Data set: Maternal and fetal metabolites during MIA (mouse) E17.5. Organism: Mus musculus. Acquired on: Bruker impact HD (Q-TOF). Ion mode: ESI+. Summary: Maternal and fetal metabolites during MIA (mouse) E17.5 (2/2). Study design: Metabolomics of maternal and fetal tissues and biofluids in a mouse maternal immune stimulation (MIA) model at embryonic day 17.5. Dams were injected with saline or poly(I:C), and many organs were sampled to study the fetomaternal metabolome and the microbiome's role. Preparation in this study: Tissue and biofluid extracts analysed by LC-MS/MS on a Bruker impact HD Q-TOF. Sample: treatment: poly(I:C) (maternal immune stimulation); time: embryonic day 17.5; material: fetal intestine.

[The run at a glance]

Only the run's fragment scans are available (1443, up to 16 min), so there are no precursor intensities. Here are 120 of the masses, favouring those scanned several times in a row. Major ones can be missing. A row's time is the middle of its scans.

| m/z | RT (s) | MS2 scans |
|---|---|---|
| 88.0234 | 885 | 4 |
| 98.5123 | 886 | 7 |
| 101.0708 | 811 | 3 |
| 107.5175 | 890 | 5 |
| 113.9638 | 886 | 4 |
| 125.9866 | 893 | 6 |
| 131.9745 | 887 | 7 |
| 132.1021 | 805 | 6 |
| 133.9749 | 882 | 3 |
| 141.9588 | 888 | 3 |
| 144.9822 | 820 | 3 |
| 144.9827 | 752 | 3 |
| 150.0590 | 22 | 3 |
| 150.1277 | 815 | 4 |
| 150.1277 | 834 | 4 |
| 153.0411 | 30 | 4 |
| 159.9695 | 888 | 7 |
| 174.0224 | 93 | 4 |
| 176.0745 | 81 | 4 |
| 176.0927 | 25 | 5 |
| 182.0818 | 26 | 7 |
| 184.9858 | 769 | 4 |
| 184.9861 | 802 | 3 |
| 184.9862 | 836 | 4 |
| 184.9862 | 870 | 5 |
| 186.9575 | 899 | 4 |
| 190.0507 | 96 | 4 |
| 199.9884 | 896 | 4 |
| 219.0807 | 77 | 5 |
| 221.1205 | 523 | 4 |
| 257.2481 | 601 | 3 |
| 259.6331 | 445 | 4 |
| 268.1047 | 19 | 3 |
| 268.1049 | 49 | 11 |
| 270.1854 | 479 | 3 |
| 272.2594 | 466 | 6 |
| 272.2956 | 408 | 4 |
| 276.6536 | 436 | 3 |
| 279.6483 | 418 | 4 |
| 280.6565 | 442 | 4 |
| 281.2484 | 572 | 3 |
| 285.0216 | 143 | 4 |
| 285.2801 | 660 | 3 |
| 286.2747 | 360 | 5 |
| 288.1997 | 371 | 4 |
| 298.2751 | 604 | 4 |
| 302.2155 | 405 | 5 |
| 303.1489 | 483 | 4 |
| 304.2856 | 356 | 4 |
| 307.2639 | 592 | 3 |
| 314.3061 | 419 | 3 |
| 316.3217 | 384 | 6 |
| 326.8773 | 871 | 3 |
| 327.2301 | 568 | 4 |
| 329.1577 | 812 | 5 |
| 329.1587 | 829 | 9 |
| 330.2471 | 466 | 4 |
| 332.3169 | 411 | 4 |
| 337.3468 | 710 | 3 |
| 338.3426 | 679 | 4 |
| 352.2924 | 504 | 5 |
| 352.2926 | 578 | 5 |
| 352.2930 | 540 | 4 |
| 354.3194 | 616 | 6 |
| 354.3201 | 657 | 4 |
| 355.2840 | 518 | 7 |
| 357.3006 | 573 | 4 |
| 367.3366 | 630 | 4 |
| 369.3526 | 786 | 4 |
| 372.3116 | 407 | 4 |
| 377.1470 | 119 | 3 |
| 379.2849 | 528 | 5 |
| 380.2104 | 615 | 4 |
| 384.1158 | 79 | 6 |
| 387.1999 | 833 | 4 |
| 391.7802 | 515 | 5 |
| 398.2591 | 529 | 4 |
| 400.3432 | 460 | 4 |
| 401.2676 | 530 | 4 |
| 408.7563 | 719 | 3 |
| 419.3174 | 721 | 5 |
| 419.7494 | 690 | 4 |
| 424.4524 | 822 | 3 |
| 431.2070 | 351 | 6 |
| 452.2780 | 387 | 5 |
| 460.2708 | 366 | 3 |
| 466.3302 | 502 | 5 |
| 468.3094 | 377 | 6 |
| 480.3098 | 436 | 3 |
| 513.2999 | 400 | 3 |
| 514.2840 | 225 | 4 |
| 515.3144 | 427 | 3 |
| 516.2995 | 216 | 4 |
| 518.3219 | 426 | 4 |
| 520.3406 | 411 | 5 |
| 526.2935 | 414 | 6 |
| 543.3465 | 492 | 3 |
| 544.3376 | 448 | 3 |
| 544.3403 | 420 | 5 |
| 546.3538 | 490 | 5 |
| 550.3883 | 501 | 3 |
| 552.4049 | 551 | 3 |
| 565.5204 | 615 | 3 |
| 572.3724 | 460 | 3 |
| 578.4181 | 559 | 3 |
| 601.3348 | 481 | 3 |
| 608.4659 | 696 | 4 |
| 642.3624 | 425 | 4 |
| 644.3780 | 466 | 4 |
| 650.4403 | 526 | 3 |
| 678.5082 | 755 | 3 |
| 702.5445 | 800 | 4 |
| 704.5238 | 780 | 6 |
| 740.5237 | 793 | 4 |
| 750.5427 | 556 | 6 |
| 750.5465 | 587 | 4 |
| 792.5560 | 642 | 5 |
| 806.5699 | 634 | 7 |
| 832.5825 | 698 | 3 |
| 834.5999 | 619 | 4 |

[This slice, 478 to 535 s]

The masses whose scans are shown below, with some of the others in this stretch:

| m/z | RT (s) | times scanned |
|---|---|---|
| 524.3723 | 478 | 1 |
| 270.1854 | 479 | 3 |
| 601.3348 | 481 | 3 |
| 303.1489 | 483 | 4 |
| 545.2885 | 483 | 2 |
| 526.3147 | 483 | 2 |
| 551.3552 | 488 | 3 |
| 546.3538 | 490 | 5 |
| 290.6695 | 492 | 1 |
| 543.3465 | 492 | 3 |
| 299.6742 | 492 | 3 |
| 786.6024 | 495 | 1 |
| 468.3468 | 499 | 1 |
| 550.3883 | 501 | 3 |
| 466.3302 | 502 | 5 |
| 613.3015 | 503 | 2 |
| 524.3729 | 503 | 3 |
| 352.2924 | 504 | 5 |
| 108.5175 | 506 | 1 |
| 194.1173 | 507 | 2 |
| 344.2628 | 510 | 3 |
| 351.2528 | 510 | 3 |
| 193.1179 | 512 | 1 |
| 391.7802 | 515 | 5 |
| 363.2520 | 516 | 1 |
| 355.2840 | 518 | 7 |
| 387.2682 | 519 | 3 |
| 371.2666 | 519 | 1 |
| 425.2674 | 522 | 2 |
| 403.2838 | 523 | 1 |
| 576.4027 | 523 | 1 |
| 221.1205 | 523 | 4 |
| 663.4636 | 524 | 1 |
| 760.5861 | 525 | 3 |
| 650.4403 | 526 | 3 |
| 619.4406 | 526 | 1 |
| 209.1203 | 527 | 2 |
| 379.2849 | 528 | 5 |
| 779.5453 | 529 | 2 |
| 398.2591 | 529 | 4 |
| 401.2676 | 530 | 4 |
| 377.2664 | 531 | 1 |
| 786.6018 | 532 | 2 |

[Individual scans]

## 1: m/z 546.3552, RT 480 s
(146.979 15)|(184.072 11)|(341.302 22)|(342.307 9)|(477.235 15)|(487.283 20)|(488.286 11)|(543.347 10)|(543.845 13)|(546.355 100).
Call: Tentative composition C26H54NNaO7P+.

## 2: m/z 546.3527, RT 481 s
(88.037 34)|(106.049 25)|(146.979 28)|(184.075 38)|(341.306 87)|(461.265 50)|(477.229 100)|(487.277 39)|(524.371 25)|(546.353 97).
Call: Composition C26H54NNaO7P+; not identified further. A better scan would help confirm this.

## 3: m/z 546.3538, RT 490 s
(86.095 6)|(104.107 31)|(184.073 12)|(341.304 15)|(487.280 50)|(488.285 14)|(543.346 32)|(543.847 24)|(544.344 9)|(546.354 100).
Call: Probably LPC 18:0, C26H54NO7P, as [M+Na]+.
Fragment ions: 104.107 = C5H14NO+ | 341.304 = C21H41O3+ | 487.280 = C23H45NaO7P+ loss of C3H9N | 546.354 = C26H54NNaO7P+ precursor

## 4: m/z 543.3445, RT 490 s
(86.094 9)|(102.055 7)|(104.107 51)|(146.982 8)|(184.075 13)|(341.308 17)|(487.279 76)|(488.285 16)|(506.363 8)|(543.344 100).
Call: Small ions: 104.107 C5H14NO+, 102.055 C4H8NO2+.

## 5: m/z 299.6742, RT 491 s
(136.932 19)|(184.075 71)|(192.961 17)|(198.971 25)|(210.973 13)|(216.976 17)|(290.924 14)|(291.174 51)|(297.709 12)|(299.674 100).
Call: Unassigned.

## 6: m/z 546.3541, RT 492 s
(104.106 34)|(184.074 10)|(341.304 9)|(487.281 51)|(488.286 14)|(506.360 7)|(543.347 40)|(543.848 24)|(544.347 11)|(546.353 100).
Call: Probably LPC 18:0, C26H54NO7P, as [M+Na]+.
Fragment ions: 104.106 = C5H14NO+ | 341.304 = C21H41O3+ | 487.281 = C23H45NaO7P+ loss of C3H9N | 546.353 = C26H54NNaO7P+ precursor

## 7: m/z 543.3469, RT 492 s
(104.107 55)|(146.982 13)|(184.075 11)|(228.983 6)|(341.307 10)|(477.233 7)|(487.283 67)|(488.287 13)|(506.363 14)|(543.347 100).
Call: Small ions: 104.107 C5H14NO+.

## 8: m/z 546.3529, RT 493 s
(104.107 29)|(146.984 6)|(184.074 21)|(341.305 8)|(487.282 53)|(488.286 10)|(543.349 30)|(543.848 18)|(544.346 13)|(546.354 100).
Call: Probably LPC 18:0, C26H54NO7P, as [M+Na]+.
Fragment ions: 104.107 = C5H14NO+ | 146.984 = C4H4O4P+ | 341.305 = C21H41O3+ | 487.282 = C23H45NaO7P+ loss of C3H9N | 546.354 = C26H54NNaO7P+ precursor

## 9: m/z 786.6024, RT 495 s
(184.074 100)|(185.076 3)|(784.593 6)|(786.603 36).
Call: Lipid: PC 36:2 (C44H84NO8P, [M+H]+).
Fragment ions: 184.074 = C5H15NO4P+ | 786.603 = C44H85NO8P+ precursor

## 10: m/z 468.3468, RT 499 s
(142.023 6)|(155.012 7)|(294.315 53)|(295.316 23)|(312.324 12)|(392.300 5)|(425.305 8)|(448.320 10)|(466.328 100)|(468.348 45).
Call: Formula candidates: C23H51NO6P+ 0.19.

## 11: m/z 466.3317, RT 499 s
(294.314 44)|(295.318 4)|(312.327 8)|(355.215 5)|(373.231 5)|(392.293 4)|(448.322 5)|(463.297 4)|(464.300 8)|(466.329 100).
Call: Tentative composition C23H49NO6P+.

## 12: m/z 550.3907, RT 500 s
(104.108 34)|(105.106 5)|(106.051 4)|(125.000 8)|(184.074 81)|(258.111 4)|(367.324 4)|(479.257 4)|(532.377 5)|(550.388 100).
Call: [M+H]+ of LPC 20:1, C28H56NO7P. A better scan would help confirm this.
Fragment ions: 104.108 = C5H14NO+ | 106.051 = C3H8NO3+ | 125.000 = C2H6O4P+ | 184.074 = C5H15NO4P+ | 258.111 = C8H21NO6P+ | 532.377 = C28H55NO6P+ loss of H2O | 550.388 = C28H57NO7P+ precursor

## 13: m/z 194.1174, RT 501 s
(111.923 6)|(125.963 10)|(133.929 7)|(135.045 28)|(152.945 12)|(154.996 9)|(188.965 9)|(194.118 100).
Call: Tentative composition C11H16NO2+.

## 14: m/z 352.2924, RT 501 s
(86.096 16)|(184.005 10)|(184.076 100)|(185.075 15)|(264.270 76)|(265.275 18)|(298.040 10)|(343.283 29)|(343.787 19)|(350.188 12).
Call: Small ions: 86.096 C5H12N+.

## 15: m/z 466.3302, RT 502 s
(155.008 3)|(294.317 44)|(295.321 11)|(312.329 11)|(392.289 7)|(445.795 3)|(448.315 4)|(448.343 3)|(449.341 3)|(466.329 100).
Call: Tentatively the lipid LPE O-18:1 (C23H48NO6P, [M+H]+). A better scan would help confirm this.
Fragment ions: 294.317 = C20H40N+ | 466.329 = C23H49NO6P+ precursor

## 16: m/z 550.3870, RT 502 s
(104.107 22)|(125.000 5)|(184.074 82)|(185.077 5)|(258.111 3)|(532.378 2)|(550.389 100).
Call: LPC 20:1, C28H56NO7P, [M+H]+; lysophosphatidylcholine by its class-specific fragments.
Fragment ions: 104.107 = C5H14NO+ | 125.000 = C2H6O4P+ | 184.074 = C5H15NO4P+ | 258.111 = C8H21NO6P+ | 550.389 = C28H57NO7P+ precursor

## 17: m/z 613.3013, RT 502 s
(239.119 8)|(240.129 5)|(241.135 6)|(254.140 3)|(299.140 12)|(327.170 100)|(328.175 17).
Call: Tentative composition C35H41N4O6+.
Fragment ions: 239.119 = C15H15N2O+ | 241.135 = C15H17N2O+ | 299.140 = C17H19N2O3+ | 327.170 = C19H23N2O3+

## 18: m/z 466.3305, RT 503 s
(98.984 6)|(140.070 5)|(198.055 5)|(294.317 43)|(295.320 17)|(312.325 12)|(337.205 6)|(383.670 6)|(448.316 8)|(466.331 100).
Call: Probably LPE O-18:1, C23H48NO6P, as [M+H]+.

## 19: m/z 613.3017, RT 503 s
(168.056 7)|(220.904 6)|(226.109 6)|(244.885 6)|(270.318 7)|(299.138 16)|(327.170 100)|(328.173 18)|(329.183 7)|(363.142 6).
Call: Ion C35H41N4O6+, likely [M+H]+ of C35H40N4O6; structure open. A better scan would help confirm this.
Ranked candidates for C35H40N4O6 [M+H]+: C=CC1=C(C)C(=C(C)c2[nH]c(C(C)c3[nH]c(C=C4NC(=O)C(C)=C4C=C)c(C)c3CCC(=O)O)c(CCC(=O)O)c2C)NC1=O (0.12) | other (0.88)
Fragment ions: 168.056 = C10H6N3+ | 226.109 = C11H16NO4+ | 299.138 = C17H19N2O3+ | 327.170 = C19H23N2O3+ | 329.183 = C14H25N4O5+

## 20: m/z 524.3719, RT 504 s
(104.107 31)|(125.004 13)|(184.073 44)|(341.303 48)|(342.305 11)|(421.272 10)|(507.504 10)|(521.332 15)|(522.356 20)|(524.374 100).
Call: Fragments are those of a lysophosphatidylcholine. Mass fits LPC 18:0, C26H54NO7P, as [M+H]+.
Fragment ions: 104.107 = C5H14NO+ | 184.073 = C5H15NO4P+ | 421.272 = C21H42O6P+ | 524.374 = C26H55NO7P+ precursor

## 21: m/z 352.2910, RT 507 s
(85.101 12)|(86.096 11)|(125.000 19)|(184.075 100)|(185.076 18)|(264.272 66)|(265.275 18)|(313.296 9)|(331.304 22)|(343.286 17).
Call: Small ions: 86.096 C5H12N+, 85.101 C6H13+.

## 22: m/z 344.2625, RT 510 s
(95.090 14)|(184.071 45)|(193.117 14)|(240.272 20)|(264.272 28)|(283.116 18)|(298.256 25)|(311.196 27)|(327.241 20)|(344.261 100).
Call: Mass differences fit CH2O2 to 298.256.

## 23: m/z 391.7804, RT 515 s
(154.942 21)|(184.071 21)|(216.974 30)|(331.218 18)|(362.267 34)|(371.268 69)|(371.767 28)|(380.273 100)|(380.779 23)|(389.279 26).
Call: Not annotated.

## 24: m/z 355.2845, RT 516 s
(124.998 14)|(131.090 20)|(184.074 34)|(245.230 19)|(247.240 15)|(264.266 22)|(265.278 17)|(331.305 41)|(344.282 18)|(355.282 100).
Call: Unassigned.

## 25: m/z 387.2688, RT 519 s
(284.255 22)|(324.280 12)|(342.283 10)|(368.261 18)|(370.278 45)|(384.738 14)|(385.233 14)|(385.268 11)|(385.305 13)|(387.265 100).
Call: Unknown.

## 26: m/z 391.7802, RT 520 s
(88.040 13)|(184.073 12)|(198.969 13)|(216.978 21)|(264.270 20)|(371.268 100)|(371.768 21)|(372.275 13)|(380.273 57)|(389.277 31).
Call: Small ions: 88.040 C3H6NO2+.

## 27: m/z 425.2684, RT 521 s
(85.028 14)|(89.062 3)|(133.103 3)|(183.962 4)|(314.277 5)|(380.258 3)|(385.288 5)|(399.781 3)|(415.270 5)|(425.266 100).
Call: Tentative composition C25H38NaO4+. This ion alone may not settle the call.

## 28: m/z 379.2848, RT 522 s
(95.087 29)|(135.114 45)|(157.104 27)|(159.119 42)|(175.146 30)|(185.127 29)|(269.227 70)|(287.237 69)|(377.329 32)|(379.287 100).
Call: Unknown.

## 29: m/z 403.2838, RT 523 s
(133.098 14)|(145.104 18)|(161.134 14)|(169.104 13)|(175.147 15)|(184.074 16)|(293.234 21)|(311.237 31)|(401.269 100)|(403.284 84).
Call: Tentative composition C25H39O4+.

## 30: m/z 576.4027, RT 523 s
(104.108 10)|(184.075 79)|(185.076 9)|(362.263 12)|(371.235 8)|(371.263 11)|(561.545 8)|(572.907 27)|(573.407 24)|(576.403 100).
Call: lysophosphatidylcholine; LPC 22:2; C30H58NO7P; [M+H]+.
Fragment ions: 104.108 = C5H14NO+ | 371.235 = C20H36O4P+ | 576.403 = C30H59NO7P+ precursor

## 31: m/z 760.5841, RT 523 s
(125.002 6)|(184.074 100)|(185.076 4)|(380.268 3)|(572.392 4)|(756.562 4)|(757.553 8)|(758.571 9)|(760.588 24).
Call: Lipid: PC 34:1 (C42H82NO8P, [M+H]+).
Fragment ions: 184.074 = C5H15NO4P+ | 760.588 = C42H83NO8P+ precursor

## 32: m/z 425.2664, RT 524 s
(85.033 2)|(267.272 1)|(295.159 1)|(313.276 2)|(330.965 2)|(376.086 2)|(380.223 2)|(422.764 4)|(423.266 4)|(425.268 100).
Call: Tentative composition C25H38NaO4+. This ion alone may not settle the call.

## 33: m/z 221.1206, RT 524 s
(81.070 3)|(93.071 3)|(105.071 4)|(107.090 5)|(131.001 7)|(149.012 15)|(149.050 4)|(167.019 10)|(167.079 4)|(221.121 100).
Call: No confident match or formula.

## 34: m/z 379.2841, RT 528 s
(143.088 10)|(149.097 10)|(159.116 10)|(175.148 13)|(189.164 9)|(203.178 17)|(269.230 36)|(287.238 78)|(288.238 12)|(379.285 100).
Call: Composition C23H39O4+; not identified further. A better scan would help confirm this.
Fragment ions: 149.097 = C10H13O+ | 175.148 = C13H19+ | 189.164 = C14H21+ | 287.238 = C20H31O+ loss of C3H8O3 | 379.285 = C23H39O4+ precursor

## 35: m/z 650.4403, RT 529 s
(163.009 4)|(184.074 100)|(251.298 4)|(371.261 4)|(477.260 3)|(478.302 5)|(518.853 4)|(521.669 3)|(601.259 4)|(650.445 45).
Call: Probably PC 25:1;O, C33H64NO9P, as [M+H]+.
Fragment ions: 184.074 = C5H15NO4P+ | 650.445 = C33H65NO9P+ precursor

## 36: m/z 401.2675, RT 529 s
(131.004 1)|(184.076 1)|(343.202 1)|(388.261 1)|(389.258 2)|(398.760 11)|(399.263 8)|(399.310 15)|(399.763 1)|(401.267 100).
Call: Tentative composition C23H38NaO4+. This ion alone may not settle the call.

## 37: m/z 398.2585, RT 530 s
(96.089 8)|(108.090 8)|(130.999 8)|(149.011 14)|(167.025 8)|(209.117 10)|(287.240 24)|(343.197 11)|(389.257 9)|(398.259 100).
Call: Unknown.

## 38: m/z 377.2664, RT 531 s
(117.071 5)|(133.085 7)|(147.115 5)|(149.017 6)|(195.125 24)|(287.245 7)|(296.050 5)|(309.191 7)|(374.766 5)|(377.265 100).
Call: Tentative composition C21H38NaO4+. This ion alone may not settle the call.

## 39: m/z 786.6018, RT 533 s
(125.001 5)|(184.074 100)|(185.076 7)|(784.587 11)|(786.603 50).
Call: [M+H]+ of PC 36:2, C44H84NO8P (rule-based lipid annotation).
Fragment ions: 125.001 = C2H6O4P+ | 184.074 = C5H15NO4P+ | 786.603 = C44H85NO8P+ precursor

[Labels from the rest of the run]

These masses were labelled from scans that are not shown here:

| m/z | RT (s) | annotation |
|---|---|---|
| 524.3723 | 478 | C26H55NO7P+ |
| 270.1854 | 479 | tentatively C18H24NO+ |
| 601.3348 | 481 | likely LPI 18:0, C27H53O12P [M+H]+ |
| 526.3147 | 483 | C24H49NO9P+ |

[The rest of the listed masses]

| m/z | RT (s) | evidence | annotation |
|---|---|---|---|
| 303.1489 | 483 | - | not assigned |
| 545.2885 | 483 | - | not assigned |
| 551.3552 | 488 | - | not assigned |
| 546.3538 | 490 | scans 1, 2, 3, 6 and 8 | likely LPC 18:0, C26H54NO7P [M+Na]+ |
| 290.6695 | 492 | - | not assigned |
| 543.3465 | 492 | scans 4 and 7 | not assigned |
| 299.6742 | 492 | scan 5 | not assigned |
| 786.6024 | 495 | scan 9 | PC 36:2, C44H84NO8P [M+H]+ |
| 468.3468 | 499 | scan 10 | not assigned |
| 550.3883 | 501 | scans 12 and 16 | likely LPC 20:1, C28H56NO7P [M+H]+ |
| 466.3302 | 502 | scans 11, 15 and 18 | likely LPE O-18:1, C23H48NO6P [M+H]+ |
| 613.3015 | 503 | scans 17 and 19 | probably C35H40N4O6 [M+H]+ |
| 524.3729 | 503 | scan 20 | LPC 18:0, C26H54NO7P [M+H]+ |
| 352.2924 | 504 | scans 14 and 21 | not assigned |
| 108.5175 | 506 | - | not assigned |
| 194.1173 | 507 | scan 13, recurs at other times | tentatively C11H16NO2+ (perhaps background, or a peak's tail) |
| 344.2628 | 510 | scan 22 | not assigned |
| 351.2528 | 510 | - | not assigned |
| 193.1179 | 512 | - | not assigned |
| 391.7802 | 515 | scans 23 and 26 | not assigned |
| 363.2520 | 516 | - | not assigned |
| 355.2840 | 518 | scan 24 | not assigned |
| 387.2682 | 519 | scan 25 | not assigned |
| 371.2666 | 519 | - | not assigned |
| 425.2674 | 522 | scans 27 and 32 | tentatively C25H38NaO4+ |
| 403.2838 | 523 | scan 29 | tentatively C25H39O4+ |
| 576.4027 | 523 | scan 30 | LPC 22:2, C30H58NO7P [M+H]+ |
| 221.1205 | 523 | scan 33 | not assigned |
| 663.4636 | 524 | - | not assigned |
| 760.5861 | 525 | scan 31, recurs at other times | PC 34:1, C42H82NO8P [M+H]+ (perhaps background, or a peak's tail) |
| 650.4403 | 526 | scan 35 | likely PC 25:1;O, C33H64NO9P [M+H]+ |
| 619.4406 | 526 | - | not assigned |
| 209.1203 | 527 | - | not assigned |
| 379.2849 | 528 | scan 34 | probably C23H39O4+ |
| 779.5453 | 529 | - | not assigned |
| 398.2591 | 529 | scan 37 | not assigned |
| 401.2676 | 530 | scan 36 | tentatively C23H38NaO4+ |
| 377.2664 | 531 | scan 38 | tentatively C21H38NaO4+ |
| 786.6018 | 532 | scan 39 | PC 36:2, C44H84NO8P [M+H]+ |